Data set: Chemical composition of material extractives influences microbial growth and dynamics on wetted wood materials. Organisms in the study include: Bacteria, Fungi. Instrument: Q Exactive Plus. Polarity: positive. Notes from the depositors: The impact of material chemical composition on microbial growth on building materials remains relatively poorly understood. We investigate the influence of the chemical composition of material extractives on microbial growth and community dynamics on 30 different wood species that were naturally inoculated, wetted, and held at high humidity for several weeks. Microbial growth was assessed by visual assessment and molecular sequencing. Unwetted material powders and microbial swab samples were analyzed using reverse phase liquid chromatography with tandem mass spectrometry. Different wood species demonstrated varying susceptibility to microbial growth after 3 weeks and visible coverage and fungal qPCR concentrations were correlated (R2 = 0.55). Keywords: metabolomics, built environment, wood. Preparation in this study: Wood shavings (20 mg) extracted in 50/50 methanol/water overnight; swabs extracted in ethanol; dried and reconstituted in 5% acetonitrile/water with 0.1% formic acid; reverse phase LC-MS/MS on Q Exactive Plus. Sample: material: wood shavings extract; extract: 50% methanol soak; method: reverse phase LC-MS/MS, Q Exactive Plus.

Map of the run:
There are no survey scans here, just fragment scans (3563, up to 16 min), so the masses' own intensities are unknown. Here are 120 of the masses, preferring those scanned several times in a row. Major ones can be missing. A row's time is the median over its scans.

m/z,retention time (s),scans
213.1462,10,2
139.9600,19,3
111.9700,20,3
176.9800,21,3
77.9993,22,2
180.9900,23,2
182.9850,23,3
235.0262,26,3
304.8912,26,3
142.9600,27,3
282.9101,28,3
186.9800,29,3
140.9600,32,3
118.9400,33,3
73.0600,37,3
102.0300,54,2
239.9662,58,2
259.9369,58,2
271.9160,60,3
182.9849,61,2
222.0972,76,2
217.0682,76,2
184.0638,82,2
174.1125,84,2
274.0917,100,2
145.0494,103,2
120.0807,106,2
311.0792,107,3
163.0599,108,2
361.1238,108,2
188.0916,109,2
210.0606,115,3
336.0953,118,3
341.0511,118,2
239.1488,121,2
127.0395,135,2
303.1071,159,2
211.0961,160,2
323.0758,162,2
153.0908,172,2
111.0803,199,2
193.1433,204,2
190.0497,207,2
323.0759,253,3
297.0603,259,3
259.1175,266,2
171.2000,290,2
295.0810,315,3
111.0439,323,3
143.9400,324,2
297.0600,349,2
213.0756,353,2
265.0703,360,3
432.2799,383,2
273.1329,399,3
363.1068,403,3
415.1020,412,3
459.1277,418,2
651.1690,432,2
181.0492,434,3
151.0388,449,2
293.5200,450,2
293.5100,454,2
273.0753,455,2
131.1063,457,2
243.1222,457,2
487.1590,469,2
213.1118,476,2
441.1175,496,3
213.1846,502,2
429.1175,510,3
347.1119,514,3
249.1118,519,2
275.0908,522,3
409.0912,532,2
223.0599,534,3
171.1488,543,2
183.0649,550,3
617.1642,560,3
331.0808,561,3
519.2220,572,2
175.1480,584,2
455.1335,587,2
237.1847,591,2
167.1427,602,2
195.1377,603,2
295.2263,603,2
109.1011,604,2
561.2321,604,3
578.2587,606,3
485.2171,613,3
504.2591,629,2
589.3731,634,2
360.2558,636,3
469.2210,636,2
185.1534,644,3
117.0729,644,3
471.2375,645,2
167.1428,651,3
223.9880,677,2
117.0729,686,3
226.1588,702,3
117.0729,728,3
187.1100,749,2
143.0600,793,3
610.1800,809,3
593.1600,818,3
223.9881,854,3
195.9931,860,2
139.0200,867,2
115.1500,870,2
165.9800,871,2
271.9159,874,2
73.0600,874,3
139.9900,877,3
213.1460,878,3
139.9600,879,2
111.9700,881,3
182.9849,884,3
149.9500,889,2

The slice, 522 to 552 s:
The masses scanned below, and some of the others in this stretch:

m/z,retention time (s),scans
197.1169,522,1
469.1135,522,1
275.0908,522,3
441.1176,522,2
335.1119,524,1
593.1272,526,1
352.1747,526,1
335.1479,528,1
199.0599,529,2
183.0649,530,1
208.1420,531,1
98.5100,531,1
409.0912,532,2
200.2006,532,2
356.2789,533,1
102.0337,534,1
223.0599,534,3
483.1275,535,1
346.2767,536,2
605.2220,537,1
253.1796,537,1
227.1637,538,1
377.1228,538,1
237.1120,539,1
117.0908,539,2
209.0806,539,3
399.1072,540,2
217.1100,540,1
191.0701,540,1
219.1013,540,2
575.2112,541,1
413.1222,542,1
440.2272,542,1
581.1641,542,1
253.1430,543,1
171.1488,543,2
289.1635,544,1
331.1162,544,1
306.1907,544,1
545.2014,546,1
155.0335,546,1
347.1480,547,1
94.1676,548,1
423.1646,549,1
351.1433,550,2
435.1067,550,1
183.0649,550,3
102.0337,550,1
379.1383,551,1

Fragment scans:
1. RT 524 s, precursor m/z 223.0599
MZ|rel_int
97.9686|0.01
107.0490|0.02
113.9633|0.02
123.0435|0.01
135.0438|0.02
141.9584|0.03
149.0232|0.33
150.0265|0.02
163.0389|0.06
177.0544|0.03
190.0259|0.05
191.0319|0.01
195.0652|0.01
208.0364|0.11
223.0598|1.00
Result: Likely formula C11H10O5 ([M+H]+, ion C11H11O5+). Estimated probability 0.92.
Assigned peaks: 107.0490: C7H7O+ (loss of C4H4O4); 135.0438: C8H7O2+ (loss of C3H4O3); 149.0232: C8H5O3+ (loss of C3H6O2); 163.0389: C9H7O3+ (loss of C2H4O2); 177.0544: C10H9O3+ (loss of CH2O2); 190.0259: C10H6O4+•; 195.0652: C10H11O4+ (loss of CO); 208.0364: C10H8O5+•; 223.0598: C11H11O5+ (precursor)
Ranked candidates for C11H10O5 [M+H]+: ethyl 2-(1,3-benzodioxol-5-yl)-2-oxoacetate, CCOC(=O)C(=O)c1ccc2c(c1)OCO2 (0.05); 2-(2-oxopropoxycarbonyl)benzoic acid, CC(=O)COC(=O)c1ccccc1C(=O)O (0.04); 2-(oxiran-2-ylmethoxycarbonyl)benzoic acid, O=C(O)c1ccccc1C(=O)OCC1CO1 (0.03); other (0.88)

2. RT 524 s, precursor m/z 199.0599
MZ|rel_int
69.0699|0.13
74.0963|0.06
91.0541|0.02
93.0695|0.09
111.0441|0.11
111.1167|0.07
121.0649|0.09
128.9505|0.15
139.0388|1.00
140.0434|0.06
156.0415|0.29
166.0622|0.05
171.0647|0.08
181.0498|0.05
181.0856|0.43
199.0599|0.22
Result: Likely formula C9H10O5 ([M+H]+, ion C9H11O5+). Estimated probability 0.96.
Assigned peaks: 69.0699: C5H9+ (loss of C4H2O5); 93.0695: C7H9+ (loss of C2H2O5); 111.0441: C6H7O2+ (loss of C3H4O3); 121.0649: C8H9O+ (loss of CH2O4); 139.0388: C7H7O3+ (loss of C2H4O2); 156.0415: C7H8O4+•; 171.0647: C8H11O4+ (loss of CO); 181.0498: C9H9O4+ (loss of H2O); 199.0599: C9H11O5+ (precursor)

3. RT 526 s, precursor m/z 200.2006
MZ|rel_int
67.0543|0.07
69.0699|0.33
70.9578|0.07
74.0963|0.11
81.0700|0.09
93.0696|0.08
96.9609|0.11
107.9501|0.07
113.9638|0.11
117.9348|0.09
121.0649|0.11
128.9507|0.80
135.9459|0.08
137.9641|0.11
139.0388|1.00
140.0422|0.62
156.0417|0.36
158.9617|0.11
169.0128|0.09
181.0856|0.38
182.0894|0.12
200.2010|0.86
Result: Ion formula probably C12H26NO+. This spectrum alone may not be enough to confirm it. Much of the strong signal is not assigned to this ion.

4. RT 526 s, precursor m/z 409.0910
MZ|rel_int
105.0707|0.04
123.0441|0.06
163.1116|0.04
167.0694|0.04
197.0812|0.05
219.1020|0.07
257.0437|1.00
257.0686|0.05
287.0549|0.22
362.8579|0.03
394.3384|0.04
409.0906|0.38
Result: Likely formula C22H16O8 ([M+H]+, ion C22H17O8+). Estimated probability 0.94. Class: Flavonoids.
Assigned peaks: 123.0441: C7H7O2+; 257.0437: C14H9O5+ (loss of C8H8O3); 287.0549: C15H11O6+ (loss of C7H6O2); 409.0906: C22H17O8+ (precursor)
Ranked candidates for C22H17O8 [M]+: Oc1cc(O)c2cc3c4c(c(O)cc3[o+]c2c1)CC(O)C(c1ccc(O)c(O)c1)O4 (0.14); other (0.86)

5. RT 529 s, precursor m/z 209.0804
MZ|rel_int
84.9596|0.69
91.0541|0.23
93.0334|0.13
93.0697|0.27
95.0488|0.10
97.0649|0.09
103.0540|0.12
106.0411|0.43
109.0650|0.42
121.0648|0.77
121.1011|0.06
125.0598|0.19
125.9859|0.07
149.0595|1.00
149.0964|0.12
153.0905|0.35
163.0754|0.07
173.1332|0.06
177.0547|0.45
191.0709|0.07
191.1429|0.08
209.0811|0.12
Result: The ion is C11H13O4+. Estimated probability 1.00.
Assigned peaks: 91.0541: C7H7+ (loss of C4H6O4); 93.0334: C6H5O+ (loss of C5H8O3); 93.0697: C7H9+ (loss of C4H4O4); 95.0488: C6H7O+ (loss of C5H6O3); 97.0649: C6H9O+ (loss of C5H4O3); 103.0540: C8H7+ (loss of C3H6O4); 106.0411: C7H6O+•; 109.0650: C7H9O+ (loss of C4H4O3); 121.0648: C8H9O+ (loss of C3H4O3); 121.1011: C9H13+ (loss of C2O4); 125.0598: C7H9O2+ (loss of C4H4O2); 149.0595: C9H9O2+ (loss of C2H4O2); 153.0905: C9H13O2+ (loss of C2O2); 163.0754: C10H11O2+ (loss of CH2O2); 177.0547: C10H9O3+ (loss of CH4O); 191.0709: C11H11O3+ (loss of H2O); 209.0811: C11H13O4+ (precursor)

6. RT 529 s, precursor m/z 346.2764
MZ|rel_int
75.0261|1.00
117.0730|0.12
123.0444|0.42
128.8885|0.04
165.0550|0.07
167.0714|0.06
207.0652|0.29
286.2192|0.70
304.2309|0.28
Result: By mass alone: 123.0444 C7H7O2+. Tentative formulas, best first: C19H40NO2S+, score 0.09. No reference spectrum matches.

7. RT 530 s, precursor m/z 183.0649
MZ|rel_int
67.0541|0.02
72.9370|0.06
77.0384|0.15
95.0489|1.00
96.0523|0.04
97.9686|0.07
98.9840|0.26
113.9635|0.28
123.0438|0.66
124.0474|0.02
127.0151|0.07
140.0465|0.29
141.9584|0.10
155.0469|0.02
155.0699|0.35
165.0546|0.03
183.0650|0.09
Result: [M+H]+ of C9H10O4. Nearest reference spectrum Syringaldehyde, c1(OC)cc(C=O)cc(OC)c1O; the fit is partial, so an isomer is as likely. Belongs to Benzenoids / Phenols.
Assigned peaks: 67.0541: C5H7+ (loss of C4H4O4); 77.0384: C6H5+ (loss of C3H6O4); 95.0489: C6H7O+ (loss of C3H4O3); 123.0438: C7H7O2+ (loss of C2H4O2); 140.0465: C7H8O3+•; 155.0699: C8H11O3+ (loss of CO); 183.0650: C9H11O4+ (precursor)

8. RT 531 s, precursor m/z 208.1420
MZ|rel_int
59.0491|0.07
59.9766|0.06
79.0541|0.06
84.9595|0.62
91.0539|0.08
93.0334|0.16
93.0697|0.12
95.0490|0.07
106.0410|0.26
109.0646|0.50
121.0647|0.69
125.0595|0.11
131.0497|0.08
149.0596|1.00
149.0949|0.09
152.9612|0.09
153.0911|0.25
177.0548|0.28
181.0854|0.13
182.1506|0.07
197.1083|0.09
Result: By mass alone: 59.0491 C3H7O+. Formula: undetermined. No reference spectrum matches.

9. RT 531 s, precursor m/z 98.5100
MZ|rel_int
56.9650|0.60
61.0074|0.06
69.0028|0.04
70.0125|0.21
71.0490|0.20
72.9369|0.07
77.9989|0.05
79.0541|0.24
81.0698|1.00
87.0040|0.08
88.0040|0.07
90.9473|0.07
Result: Formula: undetermined. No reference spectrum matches.

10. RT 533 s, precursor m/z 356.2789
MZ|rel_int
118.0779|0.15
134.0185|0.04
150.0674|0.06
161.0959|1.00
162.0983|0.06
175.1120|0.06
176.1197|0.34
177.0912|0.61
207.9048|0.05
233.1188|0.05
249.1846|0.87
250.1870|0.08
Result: Tentatively 1,4-bis(2-tert-butylperoxypropan-2-yl)benzene, CC(C)(C)OOC(C)(C)c1ccc(C(C)(C)OOC(C)(C)C)cc1 (C20H34O4, [M+NH4]+). Estimated probability 0.57.
Assigned peaks: 118.0779: C9H10+•; 161.0959: C11H13O+; 175.1120: C12H15O+; 176.1197: C12H16O+•; 177.0912: C11H13O2+
Ranked candidates for C20H34O4 [M+NH4]+: 1,4-bis(2-tert-butylperoxypropan-2-yl)benzene, CC(C)(C)OOC(C)(C)c1ccc(C(C)(C)OOC(C)(C)C)cc1 (0.57); other (0.43)

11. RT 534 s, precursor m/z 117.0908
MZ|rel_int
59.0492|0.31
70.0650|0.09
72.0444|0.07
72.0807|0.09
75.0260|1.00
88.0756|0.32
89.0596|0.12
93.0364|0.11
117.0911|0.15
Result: Ion formula probably C6H13O2+. Another ion of the same compound would help confirm this. Much of the strong signal is not assigned to this ion.

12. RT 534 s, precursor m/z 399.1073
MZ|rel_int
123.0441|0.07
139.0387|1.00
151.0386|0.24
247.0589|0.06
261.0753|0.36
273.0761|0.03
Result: Likely formula C21H18O8 ([M+H]+, ion C21H19O8+). Estimated probability 0.85.
Assigned peaks: 123.0441: C7H7O2+; 139.0387: C7H7O3+; 151.0386: C8H7O3+; 247.0589: C13H11O5+ (loss of C8H8O3); 261.0753: C14H13O5+ (loss of C7H6O3)

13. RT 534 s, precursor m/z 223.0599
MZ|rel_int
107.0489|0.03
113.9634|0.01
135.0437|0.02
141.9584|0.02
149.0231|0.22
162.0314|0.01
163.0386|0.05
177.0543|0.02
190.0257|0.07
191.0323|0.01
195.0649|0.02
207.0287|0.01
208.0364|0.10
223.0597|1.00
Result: Likely formula C11H10O5 ([M+H]+, ion C11H11O5+). Estimated probability 0.90.
Assigned peaks: 107.0489: C7H7O+ (loss of C4H4O4); 135.0437: C8H7O2+ (loss of C3H4O3); 149.0231: C8H5O3+ (loss of C3H6O2); 163.0386: C9H7O3+ (loss of C2H4O2); 177.0543: C10H9O3+ (loss of CH2O2); 190.0257: C10H6O4+•; 195.0649: C10H11O4+ (loss of CO); 207.0287: C10H7O5+ (loss of CH4); 208.0364: C10H8O5+•; 223.0597: C11H11O5+ (precursor)
Ranked candidates for C11H10O5 [M+H]+: ethyl 2-(1,3-benzodioxol-5-yl)-2-oxoacetate, CCOC(=O)C(=O)c1ccc2c(c1)OCO2 (0.05); 2-(2-oxopropoxycarbonyl)benzoic acid, CC(=O)COC(=O)c1ccccc1C(=O)O (0.04); 2-(oxiran-2-ylmethoxycarbonyl)benzoic acid, O=C(O)c1ccccc1C(=O)OCC1CO1 (0.03); other (0.88)

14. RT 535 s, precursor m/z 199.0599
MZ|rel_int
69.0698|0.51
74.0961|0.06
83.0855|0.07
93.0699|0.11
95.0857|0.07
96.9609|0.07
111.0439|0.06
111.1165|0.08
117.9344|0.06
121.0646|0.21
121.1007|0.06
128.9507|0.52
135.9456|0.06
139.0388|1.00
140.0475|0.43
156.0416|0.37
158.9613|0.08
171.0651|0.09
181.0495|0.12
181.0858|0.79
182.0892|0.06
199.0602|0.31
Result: Likely formula C9H10O5 ([M+H]+, ion C9H11O5+). Estimated probability 0.96.
Assigned peaks: 69.0698: C5H9+ (loss of C4H2O5); 83.0855: C6H11+ (loss of C3O5); 93.0699: C7H9+ (loss of C2H2O5); 111.0439: C6H7O2+ (loss of C3H4O3); 121.0646: C8H9O+ (loss of CH2O4); 139.0388: C7H7O3+ (loss of C2H4O2); 140.0475: C7H8O3+•; 156.0416: C7H8O4+•; 171.0651: C8H11O4+ (loss of CO); 181.0495: C9H9O4+ (loss of H2O); 199.0602: C9H11O5+ (precursor)

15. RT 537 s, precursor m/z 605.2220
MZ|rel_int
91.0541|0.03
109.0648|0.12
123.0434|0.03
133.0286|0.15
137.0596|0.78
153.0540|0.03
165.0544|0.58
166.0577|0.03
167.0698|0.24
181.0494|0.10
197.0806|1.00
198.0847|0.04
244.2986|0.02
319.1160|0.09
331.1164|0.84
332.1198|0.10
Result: Likely formula C30H36O13 ([M+H]+, ion C30H37O13+). Estimated probability 0.88.
Assigned peaks: 109.0648: C7H9O+; 133.0286: C8H5O2+; 137.0596: C8H9O2+; 165.0544: C9H9O3+; 167.0698: C9H11O3+; 181.0494: C9H9O4+; 197.0806: C10H13O4+; 319.1160: C17H19O6+; 331.1164: C18H19O6+

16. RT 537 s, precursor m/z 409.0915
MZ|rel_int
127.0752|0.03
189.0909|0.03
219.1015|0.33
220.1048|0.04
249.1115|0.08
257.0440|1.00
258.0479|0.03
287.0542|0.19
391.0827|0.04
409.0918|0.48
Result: Likely formula C22H16O8 ([M+H]+, ion C22H17O8+). Estimated probability 0.93. Class: Flavonoids.
Assigned peaks: 257.0440: C14H9O5+ (loss of C8H8O3); 287.0542: C15H11O6+ (loss of C7H6O2); 409.0918: C22H17O8+ (precursor)
Ranked candidates for C22H17O8 [M]+: Oc1cc(O)c2cc3c4c(c(O)cc3[o+]c2c1)CC(O)C(c1ccc(O)c(O)c1)O4 (0.14); other (0.86)

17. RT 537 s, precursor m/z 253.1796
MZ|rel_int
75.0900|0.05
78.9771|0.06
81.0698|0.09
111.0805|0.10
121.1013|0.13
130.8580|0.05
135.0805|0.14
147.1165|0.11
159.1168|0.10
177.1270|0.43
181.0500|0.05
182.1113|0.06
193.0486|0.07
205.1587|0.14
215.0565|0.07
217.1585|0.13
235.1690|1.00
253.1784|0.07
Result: Likely formula C15H24O3 ([M+H]+, ion C15H25O3+). Estimated probability 0.95.
Assigned peaks: 81.0698: C6H9+ (loss of C9H16O3); 111.0805: C7H11O+ (loss of C8H14O2); 121.1013: C9H13+ (loss of C6H12O3); 135.0805: C9H11O+ (loss of C6H14O2); 147.1165: C11H15+ (loss of C4H10O3); 159.1168: C12H15+; 177.1270: C12H17O+ (loss of C3H8O2); 205.1587: C14H21O+ (loss of CH4O2); 217.1585: C15H21O+ (loss of 2 H2O); 235.1690: C15H23O2+ (loss of H2O); 253.1784: C15H25O3+ (precursor)
Ranked candidates for C15H24O3 [M+H]+: Nootkatone-11,12-diol, CC1CC(=O)C=C2CCC(C(C)(O)CO)CC21C (0.31); CC1=CC(=O)CC(C)C12CCC(C(C)(O)CO)C2 (0.16); Rhinomilisin J, CC1CCC2=C(C1=O)C(C(C)(O)CO)CCC2C (0.03); other (0.50)

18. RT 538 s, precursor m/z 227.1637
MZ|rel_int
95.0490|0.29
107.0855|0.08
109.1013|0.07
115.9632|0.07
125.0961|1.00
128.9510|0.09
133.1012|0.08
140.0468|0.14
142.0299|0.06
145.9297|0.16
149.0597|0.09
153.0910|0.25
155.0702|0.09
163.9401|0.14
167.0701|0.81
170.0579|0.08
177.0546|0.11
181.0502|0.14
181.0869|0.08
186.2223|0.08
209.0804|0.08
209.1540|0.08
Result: The ion is C13H23O3+. Estimated probability 0.96.
Assigned peaks: 95.0490: C6H7O+ (loss of C7H16O2); 107.0855: C8H11+ (loss of C5H12O3); 109.1013: C8H13+ (loss of C5H10O3); 125.0961: C8H13O+ (loss of C5H10O2); 133.1012: C10H13+; 153.0910: C9H13O2+ (loss of C4H10O); 155.0702: C8H11O3+ (loss of C5H12); 209.1540: C13H21O2+ (loss of H2O)

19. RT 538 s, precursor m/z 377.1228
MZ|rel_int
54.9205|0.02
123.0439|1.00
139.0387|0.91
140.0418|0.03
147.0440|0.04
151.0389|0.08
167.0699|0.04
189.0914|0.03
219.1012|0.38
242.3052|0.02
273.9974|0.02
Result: Likely formula C19H20O8 ([M+H]+, ion C19H21O8+). Estimated probability 0.72.
Assigned peaks: 123.0439: C7H7O2+; 139.0387: C7H7O3+; 151.0389: C8H7O3+; 219.1012: C13H15O3+ (loss of C6H6O5)
Ranked candidates for C19H20O8 [M+H]+: epicatechin 3'-O-3-hydroxy-2-methyl-propanoate, CC(CO)C(=O)OC1Cc2c(O)cc(O)cc2OC1c1ccc(O)c(O)c1 (0.17); CCCC(=O)OC1Cc2c(O)cc(O)cc2OC1c1cc(O)c(O)c(O)c1 (0.09); CC(C)OC(=O)OC1Cc2c(O)cc(O)cc2OC1c1ccc(O)c(O)c1 (0.09); CC(O)CC(=O)OC1Cc2c(O)cc(O)cc2OC1c1ccc(O)c(O)c1 (0.06); other (0.59)

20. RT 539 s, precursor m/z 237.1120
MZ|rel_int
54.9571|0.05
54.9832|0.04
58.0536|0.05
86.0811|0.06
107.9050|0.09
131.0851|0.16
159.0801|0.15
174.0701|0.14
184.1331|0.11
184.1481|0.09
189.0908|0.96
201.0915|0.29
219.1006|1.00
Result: Likely formula C13H16O4 ([M+H]+, ion C13H17O4+). Estimated probability 0.96.
Assigned peaks: 131.0851: C10H11+ (loss of C3H6O4); 159.0801: C11H11O+ (loss of C2H6O3); 189.0908: C12H13O2+ (loss of CH4O2); 201.0915: C13H13O2+ (loss of 2 H2O); 219.1006: C13H15O3+ (loss of H2O)
Ranked candidates for C13H16O4 [M+H]+: COc1cc(C2OCC3COCC32)ccc1O (0.34); COc1cc(C23COCC2COC3)ccc1O (0.14); other (0.52)

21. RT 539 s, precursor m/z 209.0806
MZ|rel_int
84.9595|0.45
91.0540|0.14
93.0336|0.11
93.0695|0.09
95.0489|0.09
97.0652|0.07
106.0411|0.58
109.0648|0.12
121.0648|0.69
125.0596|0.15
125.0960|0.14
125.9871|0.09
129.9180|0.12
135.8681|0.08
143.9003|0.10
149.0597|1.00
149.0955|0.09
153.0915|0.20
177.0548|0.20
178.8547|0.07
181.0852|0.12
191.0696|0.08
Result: The ion is C11H13O4+. Estimated probability 1.00.
Assigned peaks: 91.0540: C7H7+ (loss of C4H6O4); 93.0336: C6H5O+ (loss of C5H8O3); 93.0695: C7H9+ (loss of C4H4O4); 95.0489: C6H7O+ (loss of C5H6O3); 97.0652: C6H9O+ (loss of C5H4O3); 106.0411: C7H6O+•; 109.0648: C7H9O+ (loss of C4H4O3); 121.0648: C8H9O+ (loss of C3H4O3); 125.0596: C7H9O2+ (loss of C4H4O2); 125.0960: C8H13O+ (loss of C3O3); 149.0597: C9H9O2+ (loss of C2H4O2); 153.0915: C9H13O2+ (loss of C2O2); 177.0548: C10H9O3+ (loss of CH4O); 181.0852: C10H13O3+ (loss of CO); 191.0696: C11H11O3+ (loss of H2O)

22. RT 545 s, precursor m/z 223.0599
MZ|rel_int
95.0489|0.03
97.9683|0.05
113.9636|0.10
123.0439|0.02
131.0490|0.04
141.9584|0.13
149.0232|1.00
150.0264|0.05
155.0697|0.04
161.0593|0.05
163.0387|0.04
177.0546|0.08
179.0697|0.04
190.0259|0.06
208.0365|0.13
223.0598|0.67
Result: Likely formula C11H10O5 ([M+H]+, ion C11H11O5+). Estimated probability 0.93.
Assigned peaks: 149.0232: C8H5O3+ (loss of C3H6O2); 161.0593: C10H9O2+ (loss of CH2O3); 177.0546: C10H9O3+ (loss of CH2O2); 208.0365: C10H8O5+•; 223.0598: C11H11O5+ (precursor)
Ranked candidates for C11H10O5 [M+H]+: ethyl 2-(1,3-benzodioxol-5-yl)-2-oxoacetate, CCOC(=O)C(=O)c1ccc2c(c1)OCO2 (0.05); 2-(2-oxopropoxycarbonyl)benzoic acid, CC(=O)COC(=O)c1ccccc1C(=O)O (0.04); 2-(oxiran-2-ylmethoxycarbonyl)benzoic acid, O=C(O)c1ccccc1C(=O)OCC1CO1 (0.03); other (0.88)

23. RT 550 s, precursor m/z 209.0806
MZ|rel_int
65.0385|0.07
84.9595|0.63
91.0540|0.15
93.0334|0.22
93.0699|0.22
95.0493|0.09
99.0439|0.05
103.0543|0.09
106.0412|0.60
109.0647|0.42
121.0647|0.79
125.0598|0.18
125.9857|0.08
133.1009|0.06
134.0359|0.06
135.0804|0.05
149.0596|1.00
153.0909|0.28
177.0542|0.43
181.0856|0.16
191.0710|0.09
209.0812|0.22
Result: The ion is C11H13O4+. Possibly formed in the source. Estimated probability 1.00.
Assigned peaks: 65.0385: C5H5+ (loss of C6H8O4); 91.0540: C7H7+ (loss of C4H6O4); 93.0334: C6H5O+ (loss of C5H8O3); 93.0699: C7H9+ (loss of C4H4O4); 95.0493: C6H7O+ (loss of C5H6O3); 99.0439: C5H7O2+ (loss of C6H6O2); 103.0543: C8H7+ (loss of C3H6O4); 106.0412: C7H6O+•; 109.0647: C7H9O+ (loss of C4H4O3); 121.0647: C8H9O+ (loss of C3H4O3); 125.0598: C7H9O2+ (loss of C4H4O2); 135.0804: C9H11O+ (loss of C2H2O3); 149.0596: C9H9O2+ (loss of C2H4O2); 153.0909: C9H13O2+ (loss of C2O2); 177.0542: C10H9O3+ (loss of CH4O); 181.0856: C10H13O3+ (loss of CO); 191.0710: C11H11O3+ (loss of H2O); 209.0812: C11H13O4+ (precursor)

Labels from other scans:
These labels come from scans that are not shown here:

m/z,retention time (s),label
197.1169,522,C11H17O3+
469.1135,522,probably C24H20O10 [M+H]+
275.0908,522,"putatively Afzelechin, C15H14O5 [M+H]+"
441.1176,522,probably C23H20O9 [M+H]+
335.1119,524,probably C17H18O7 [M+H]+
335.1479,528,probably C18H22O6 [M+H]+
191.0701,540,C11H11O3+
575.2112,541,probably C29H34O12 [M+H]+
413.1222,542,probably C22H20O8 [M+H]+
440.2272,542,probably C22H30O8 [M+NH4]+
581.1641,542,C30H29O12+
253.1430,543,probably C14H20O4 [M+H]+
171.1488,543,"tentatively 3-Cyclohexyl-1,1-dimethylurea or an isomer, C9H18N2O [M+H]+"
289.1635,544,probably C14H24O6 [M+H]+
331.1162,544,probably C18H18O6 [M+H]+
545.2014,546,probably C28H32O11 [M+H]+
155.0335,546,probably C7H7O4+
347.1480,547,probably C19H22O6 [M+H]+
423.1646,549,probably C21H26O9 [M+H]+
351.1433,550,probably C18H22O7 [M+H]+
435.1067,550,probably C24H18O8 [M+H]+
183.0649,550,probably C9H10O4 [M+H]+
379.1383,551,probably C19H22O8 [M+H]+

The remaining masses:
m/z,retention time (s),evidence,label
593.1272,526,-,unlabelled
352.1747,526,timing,probably [M+NH4]+ of the molecule that gives 335.1479 (C18H22O6)
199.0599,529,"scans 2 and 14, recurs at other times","probably C9H10O5 [M+H]+ (perhaps background, or a peak's tail)"
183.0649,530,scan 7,"tentatively Syringaldehyde or an isomer, C9H10O4 [M+H]+"
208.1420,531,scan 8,unlabelled
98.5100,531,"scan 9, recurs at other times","unlabelled (perhaps background, or a peak's tail)"
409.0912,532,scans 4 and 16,probably C22H16O8 [M+H]+
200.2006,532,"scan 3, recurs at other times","tentatively C12H26NO+ (the spectrum may be mixed) (perhaps background, or a peak's tail)"
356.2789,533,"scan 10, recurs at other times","tentatively 1,4-bis(2-tert-butylperoxypropan-2-yl)benzene, C20H34O4 [M+NH4]+, usually a lab contaminant (perhaps background, or a peak's tail)"
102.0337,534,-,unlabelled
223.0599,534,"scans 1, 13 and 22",probably C11H10O5 [M+H]+
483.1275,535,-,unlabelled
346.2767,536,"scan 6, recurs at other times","unlabelled (perhaps background, or a peak's tail)"
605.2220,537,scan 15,probably C30H36O13 [M+H]+
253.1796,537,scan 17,probably C15H24O3 [M+H]+
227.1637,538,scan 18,C13H23O3+
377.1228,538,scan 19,probably C19H20O8 [M+H]+
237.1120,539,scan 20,probably C13H16O4 [M+H]+
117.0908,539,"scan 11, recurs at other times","tentatively C6H13O2+ (the spectrum may be mixed) (perhaps background, or a peak's tail)"
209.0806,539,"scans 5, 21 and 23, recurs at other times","C11H13O4+ (perhaps background, or a peak's tail)"
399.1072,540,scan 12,probably C21H18O8 [M+H]+
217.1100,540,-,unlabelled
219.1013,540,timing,probably [M+H-H2O]+ of the molecule that gives 237.1120 (C13H16O4)
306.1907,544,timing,probably [M+NH4]+ of the molecule that gives 289.1635 (C14H24O6)
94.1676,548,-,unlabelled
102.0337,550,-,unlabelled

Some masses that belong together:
- At 528 s, 2 masses probably come from one molecule, C18H22O6: 335.1479 [M+H]+ and 352.1747 [M+NH4]+.
- At 539 s, 2 masses probably come from one molecule, C13H16O4: 237.1120 [M+H]+ and 219.1013 [M+H-H2O]+.
- At 544 s, 2 masses probably come from one molecule, C14H24O6: 289.1635 [M+H]+ and 306.1907 [M+NH4]+.